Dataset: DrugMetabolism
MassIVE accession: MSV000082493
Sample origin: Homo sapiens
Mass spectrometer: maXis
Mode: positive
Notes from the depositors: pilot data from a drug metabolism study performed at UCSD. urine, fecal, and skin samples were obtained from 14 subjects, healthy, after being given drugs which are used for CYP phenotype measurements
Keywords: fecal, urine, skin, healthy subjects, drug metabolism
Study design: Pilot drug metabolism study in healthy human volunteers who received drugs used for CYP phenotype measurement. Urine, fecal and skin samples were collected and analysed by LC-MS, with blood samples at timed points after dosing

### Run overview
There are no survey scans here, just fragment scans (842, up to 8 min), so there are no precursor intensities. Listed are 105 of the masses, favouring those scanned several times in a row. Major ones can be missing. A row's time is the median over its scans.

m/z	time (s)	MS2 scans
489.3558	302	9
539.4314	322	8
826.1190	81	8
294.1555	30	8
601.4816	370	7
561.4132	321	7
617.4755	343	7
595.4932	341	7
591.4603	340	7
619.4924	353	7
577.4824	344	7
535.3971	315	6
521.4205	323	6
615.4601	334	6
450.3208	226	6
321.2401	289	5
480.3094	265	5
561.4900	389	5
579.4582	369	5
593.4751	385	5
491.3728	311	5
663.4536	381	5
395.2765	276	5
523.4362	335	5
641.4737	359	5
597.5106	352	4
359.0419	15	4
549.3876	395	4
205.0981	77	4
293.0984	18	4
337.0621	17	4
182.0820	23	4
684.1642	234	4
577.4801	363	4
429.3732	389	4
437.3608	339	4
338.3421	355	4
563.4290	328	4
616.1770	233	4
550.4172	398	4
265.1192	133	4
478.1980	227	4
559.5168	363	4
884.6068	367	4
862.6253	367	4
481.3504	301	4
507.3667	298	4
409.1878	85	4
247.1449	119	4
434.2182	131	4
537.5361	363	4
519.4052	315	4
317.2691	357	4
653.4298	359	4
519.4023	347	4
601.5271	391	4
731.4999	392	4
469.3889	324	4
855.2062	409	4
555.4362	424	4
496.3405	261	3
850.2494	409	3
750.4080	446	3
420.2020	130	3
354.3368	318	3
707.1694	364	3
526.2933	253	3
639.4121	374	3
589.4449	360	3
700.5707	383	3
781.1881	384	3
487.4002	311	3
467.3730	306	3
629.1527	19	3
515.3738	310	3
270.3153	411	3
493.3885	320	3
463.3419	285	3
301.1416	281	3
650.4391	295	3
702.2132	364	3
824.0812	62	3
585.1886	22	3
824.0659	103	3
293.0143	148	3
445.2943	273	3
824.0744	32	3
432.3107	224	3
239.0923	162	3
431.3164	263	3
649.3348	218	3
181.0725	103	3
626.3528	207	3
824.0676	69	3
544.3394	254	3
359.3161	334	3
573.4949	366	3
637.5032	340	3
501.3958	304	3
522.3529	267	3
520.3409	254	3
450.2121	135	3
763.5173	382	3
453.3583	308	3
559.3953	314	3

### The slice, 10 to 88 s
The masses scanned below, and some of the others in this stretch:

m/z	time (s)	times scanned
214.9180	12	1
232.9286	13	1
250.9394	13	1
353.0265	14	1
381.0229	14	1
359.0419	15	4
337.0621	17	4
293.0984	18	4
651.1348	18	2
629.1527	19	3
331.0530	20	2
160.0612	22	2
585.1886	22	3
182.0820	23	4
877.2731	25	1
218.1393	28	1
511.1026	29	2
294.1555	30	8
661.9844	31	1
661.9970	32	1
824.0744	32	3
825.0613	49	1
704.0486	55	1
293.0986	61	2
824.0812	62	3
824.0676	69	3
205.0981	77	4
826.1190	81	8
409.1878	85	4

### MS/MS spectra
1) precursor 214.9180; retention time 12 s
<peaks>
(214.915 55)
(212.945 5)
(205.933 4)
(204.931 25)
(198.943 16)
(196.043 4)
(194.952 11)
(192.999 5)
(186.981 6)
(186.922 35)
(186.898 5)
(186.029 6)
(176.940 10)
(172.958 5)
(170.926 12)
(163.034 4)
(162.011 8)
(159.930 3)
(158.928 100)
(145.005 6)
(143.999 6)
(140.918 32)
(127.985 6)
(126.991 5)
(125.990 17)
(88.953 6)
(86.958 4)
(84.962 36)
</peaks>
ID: Likely inorganic or metal-containing ion. Estimated probability 0.80.

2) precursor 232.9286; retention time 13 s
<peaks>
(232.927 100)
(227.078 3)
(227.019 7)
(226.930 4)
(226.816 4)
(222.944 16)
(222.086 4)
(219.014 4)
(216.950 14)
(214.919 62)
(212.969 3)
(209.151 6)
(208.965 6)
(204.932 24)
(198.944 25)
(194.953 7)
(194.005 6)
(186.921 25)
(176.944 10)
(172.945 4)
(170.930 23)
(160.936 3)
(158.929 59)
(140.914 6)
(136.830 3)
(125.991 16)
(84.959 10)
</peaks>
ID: Likely inorganic or metal-containing ion. A better scan would help confirm this. Estimated probability 0.78.

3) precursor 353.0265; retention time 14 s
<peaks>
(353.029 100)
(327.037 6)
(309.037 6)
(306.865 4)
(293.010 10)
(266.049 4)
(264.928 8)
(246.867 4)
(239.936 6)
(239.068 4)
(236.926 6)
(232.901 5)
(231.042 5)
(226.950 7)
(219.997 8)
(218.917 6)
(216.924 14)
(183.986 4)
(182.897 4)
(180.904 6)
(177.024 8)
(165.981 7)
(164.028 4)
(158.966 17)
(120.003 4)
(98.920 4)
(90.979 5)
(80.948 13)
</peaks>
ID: Losses from the precursor: CO2 to 309.037.

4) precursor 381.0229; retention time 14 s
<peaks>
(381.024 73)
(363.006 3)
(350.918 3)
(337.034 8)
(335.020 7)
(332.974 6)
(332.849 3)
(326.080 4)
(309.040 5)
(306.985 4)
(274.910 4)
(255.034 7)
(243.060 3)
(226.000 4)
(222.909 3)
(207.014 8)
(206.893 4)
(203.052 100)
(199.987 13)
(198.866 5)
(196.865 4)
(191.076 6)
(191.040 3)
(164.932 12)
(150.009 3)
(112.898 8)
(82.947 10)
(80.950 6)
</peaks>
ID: Formula candidates: C11H13N2O11S+, score 0.22.

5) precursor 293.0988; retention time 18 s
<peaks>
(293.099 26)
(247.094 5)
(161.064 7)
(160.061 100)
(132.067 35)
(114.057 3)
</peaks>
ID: C10H16N2O8, seen as [M+H]+. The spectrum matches EDTA, O=C(O)CN(CCN(CC(=O)O)CC(=O)O)CC(=O)O (MSI level 2).
Annotated peaks:
- 114.057 = C5H8NO2+
- 132.067 = C5H10NO3+
- 160.061 = C6H10NO4+ (piece *CCN(CC(=O)O)CC(=O)O)
- 247.094 = C9H15N2O6+
- 293.099 = precursor

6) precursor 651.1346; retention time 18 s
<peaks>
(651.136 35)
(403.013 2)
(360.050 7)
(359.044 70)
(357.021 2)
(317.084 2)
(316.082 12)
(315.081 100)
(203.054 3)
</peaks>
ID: Formula candidates: C30H28NaO15+, score 0.16.

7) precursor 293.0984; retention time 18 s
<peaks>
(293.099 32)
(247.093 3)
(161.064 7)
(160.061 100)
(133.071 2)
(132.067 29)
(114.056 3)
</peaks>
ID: [M+H]+ of EDTA (C10H16N2O8); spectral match. O=C(O)CN(CCN(CC(=O)O)CC(=O)O)CC(=O)O. Class: Organic acids and derivatives / Carboxylic acids and derivatives.
Annotated peaks:
- 114.056 = C5H8NO2+
- 132.067 = C5H10NO3+
- 160.061 = C6H10NO4+ (piece *CCN(CC(=O)O)CC(=O)O)
- 247.093 = C9H15N2O6+
- 293.099 = precursor

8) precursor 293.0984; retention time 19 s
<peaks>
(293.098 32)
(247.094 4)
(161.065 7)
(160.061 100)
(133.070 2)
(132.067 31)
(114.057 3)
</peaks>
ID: [M+H]+, C10H16N2O8, C(C(=O)O)N(CCN(CC(=O)O)CC(=O)O)CC(=O)O, EDTA [level 2].
Annotated peaks:
- 132.067 = C5H10NO3+
- 160.061 = C6H10NO4+ (piece *CCN(CC(=O)O)CC(=O)O)
- 247.094 = C9H15N2O6+
- 293.098 = precursor

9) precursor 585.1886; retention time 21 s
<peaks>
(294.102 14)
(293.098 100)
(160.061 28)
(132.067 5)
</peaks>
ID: Elutes with scan 5, and the two masses fit one molecule, C10H16N2O8, as [M+H]+ there and [2M+H]+ here. That would make the ion C20H33N4O16+.
Annotated peaks:
- 132.067 = C5H10NO3+
- 160.061 = C6H10NO4+
- 293.098 = C10H17N2O8+

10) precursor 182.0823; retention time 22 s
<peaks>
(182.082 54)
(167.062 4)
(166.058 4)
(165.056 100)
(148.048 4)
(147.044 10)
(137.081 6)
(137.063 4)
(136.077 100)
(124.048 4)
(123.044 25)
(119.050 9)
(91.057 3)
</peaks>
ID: Level 2: Tyrosine | C9H11NO3 | [M+H]+ | NC(Cc1ccc(O)cc1)C(=O)O. (Organic acids and derivatives / Carboxylic acids and derivatives).
Annotated peaks:
- 119.050 = C8H7O+
- 123.044 = C7H7O2+
- 136.077 = C8H10NO+
- 147.044 = C9H7O2+
- 165.056 = C9H9O3+
- 182.082 = precursor

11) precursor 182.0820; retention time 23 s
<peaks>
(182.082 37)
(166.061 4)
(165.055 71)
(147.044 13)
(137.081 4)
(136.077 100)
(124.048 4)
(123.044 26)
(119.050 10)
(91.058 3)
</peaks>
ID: C9H11NO3, seen as [M+H]+. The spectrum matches Tyrosine, NC(Cc1ccc(O)cc1)C(=O)O (MSI level 2).
Annotated peaks:
- 119.050 = C8H7O+
- 123.044 = C7H7O2+
- 136.077 = C8H10NO+
- 147.044 = C9H7O2+
- 165.055 = C9H9O3+
- 182.082 = precursor

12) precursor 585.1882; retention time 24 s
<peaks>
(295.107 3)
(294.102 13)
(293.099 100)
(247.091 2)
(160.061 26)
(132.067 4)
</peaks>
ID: Appears at about the same time as scan 5, and the two masses fit one molecule, C10H16N2O8, as [M+H]+ there and [2M+H]+ here. That would make the ion C20H33N4O16+.
Annotated peaks:
- 132.067 = C5H10NO3+
- 160.061 = C6H10NO4+
- 293.099 = C10H17N2O8+

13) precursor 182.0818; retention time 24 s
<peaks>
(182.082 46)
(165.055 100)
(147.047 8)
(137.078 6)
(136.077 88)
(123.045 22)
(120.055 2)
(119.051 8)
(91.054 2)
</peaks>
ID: Level 2: Tyrosine | C9H11NO3 | [M+H]+ | C(=O)(O)C(N)Cc1ccc(O)cc1. (Organic acids and derivatives / Carboxylic acids and derivatives).
Annotated peaks:
- 91.054 = C7H7+
- 119.051 = C8H7O+
- 123.045 = C7H7O2+
- 136.077 = C8H10NO+
- 165.055 = C9H9O3+
- 182.082 = precursor

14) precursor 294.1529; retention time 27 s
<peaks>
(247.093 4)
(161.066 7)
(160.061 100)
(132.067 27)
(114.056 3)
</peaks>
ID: C12H24NO7+; most likely C12H23NO7 as [M+H]+. No structure assigned. Estimated probability 0.77. Likely class: Carboxylic acids and derivatives.
Annotated peaks:
- 132.067 = C5H10NO3+
- 160.061 = C6H10NO4+

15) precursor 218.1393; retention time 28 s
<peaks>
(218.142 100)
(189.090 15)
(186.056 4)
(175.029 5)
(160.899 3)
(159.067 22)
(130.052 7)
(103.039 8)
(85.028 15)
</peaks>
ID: Losses from the precursor: C3H9N to 159.067. By mass alone: 103.039 C4H7O3+, 85.028 C4H5O2+.

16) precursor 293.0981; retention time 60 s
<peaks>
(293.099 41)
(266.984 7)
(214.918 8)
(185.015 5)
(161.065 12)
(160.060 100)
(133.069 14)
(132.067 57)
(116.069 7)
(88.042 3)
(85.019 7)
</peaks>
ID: EDTA, C10H16N2O8, [M+H]+, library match (level 2). SMILES O=C(O)CN(CCN(CC(=O)O)CC(=O)O)CC(=O)O. Compound class: Carboxylic acids and derivatives.
Annotated peaks:
- 132.067 = C5H10NO3+
- 160.060 = C6H10NO4+ (piece *CCN(CC(=O)O)CC(=O)O)
- 293.099 = precursor

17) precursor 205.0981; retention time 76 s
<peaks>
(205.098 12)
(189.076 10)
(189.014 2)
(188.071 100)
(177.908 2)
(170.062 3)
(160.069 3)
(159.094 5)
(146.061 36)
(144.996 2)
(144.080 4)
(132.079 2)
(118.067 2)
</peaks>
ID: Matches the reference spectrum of Tryptophan. Formula C11H12N2O2, ion [M+H]+, structure NC(Cc1c[nH]c2ccccc12)C(=O)O. Could also be O=C(O)CNCc1c[nH]c2ccccc12. Belongs to Indoles and derivatives.
Annotated peaks:
- 118.067 = C8H8N+
- 144.080 = C10H10N+
- 146.061 = C9H8NO+
- 188.071 = C11H10NO2+
- 205.098 = precursor

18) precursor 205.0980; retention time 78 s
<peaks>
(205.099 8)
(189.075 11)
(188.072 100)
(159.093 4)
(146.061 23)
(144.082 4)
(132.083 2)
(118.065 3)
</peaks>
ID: Neutral formula C11H12N2O2 ([M+H]+); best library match Tryptophan, SMILES c1ccc2c(CC(N)C(=O)O)c[nH]c2c1. The isomer O=C(O)CNCc1c[nH]c2ccccc12 fits about as well.
Annotated peaks:
- 118.065 = C8H8N+
- 144.082 = C10H10N+
- 146.061 = C9H8NO+
- 159.093 = C10H11N2+
- 188.072 = C11H10NO2+
- 205.099 = precursor

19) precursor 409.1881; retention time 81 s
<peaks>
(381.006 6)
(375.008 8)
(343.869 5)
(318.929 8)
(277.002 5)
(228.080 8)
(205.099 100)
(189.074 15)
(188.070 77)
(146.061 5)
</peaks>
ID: Ion formula C22H25N4O4+; adduct and structure open. Estimated probability 0.99. Likely class: Indoles and derivatives.
Annotated peaks:
- 146.061 = C9H8NO+
- 188.070 = C9H8N4O+•
- 205.099 = C11H13N2O2+
- 228.080 = C17H10N+

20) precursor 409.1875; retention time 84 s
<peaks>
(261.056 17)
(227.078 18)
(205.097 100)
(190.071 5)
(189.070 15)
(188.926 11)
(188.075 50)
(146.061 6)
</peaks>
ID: Ion formula C22H25N4O4+; adduct and structure open. Estimated probability 0.99. Likely class: Indoles and derivatives.
Annotated peaks:
- 146.061 = C9H8NO+
- 189.070 = C15H9+
- 205.097 = C11H13N2O2+
- 227.078 = C8H11N4O4+
- 261.056 = C17H9O3+

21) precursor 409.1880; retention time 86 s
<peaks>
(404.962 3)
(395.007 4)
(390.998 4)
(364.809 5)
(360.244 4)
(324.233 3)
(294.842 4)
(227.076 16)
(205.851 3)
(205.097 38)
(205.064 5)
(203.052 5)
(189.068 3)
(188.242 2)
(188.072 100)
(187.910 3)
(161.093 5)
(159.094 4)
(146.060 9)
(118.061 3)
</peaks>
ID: [2M+H]+ of C11H12N2O2; a weak lead is Tryptophan, NC(Cc1c[nH]c2ccccc12)C(=O)O or something close to it. This ion alone may not settle the call. Estimated probability 0.58.
Annotated peaks:
- 161.093 = C6H13N2O3+
- 188.072 = C11H10NO2+
- 205.097 = C11H13N2O2+

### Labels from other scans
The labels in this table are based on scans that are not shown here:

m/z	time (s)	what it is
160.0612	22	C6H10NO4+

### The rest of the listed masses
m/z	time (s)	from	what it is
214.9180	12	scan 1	probably an inorganic or metal-containing ion
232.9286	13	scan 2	probably an inorganic or metal-containing ion
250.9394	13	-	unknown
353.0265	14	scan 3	unknown
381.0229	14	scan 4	unknown
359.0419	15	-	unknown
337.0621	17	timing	probably [M+2Na-H]+ of the molecule that gives 293.0984 (putatively EDTA), usually a lab contaminant
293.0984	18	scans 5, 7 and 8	putatively EDTA, C10H16N2O8 [M+H]+, usually a lab contaminant
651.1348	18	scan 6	unknown
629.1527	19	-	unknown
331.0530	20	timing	probably [M+K]+ of the molecule that gives 293.0984 (putatively EDTA), usually a lab contaminant
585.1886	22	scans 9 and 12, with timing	probably [2M+H]+ of the molecule that gives 293.0984 (putatively EDTA), usually a lab contaminant
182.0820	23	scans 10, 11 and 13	putatively Tyrosine, C9H11NO3 [M+H]+
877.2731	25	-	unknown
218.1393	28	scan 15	unknown
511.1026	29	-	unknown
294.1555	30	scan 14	probably C12H23NO7 [M+H]+
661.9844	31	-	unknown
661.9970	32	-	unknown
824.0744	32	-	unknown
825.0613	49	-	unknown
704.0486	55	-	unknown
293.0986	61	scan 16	putatively EDTA, C10H16N2O8 [M+H]+, usually a lab contaminant
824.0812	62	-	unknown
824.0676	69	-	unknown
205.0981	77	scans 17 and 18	putatively Tryptophan or an isomer, C11H12N2O2 [M+H]+
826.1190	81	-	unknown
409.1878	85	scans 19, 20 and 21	tentatively Tryptophan or an isomer, C11H12N2O2 [2M+H]+

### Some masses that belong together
- At 18 s, 4 masses probably come from one molecule, putatively EDTA (C10H16N2O8), usually a lab contaminant: 293.0984 [M+H]+, 331.0530 [M+K]+, 337.0621 [M+2Na-H]+ and 585.1886 [2M+H]+.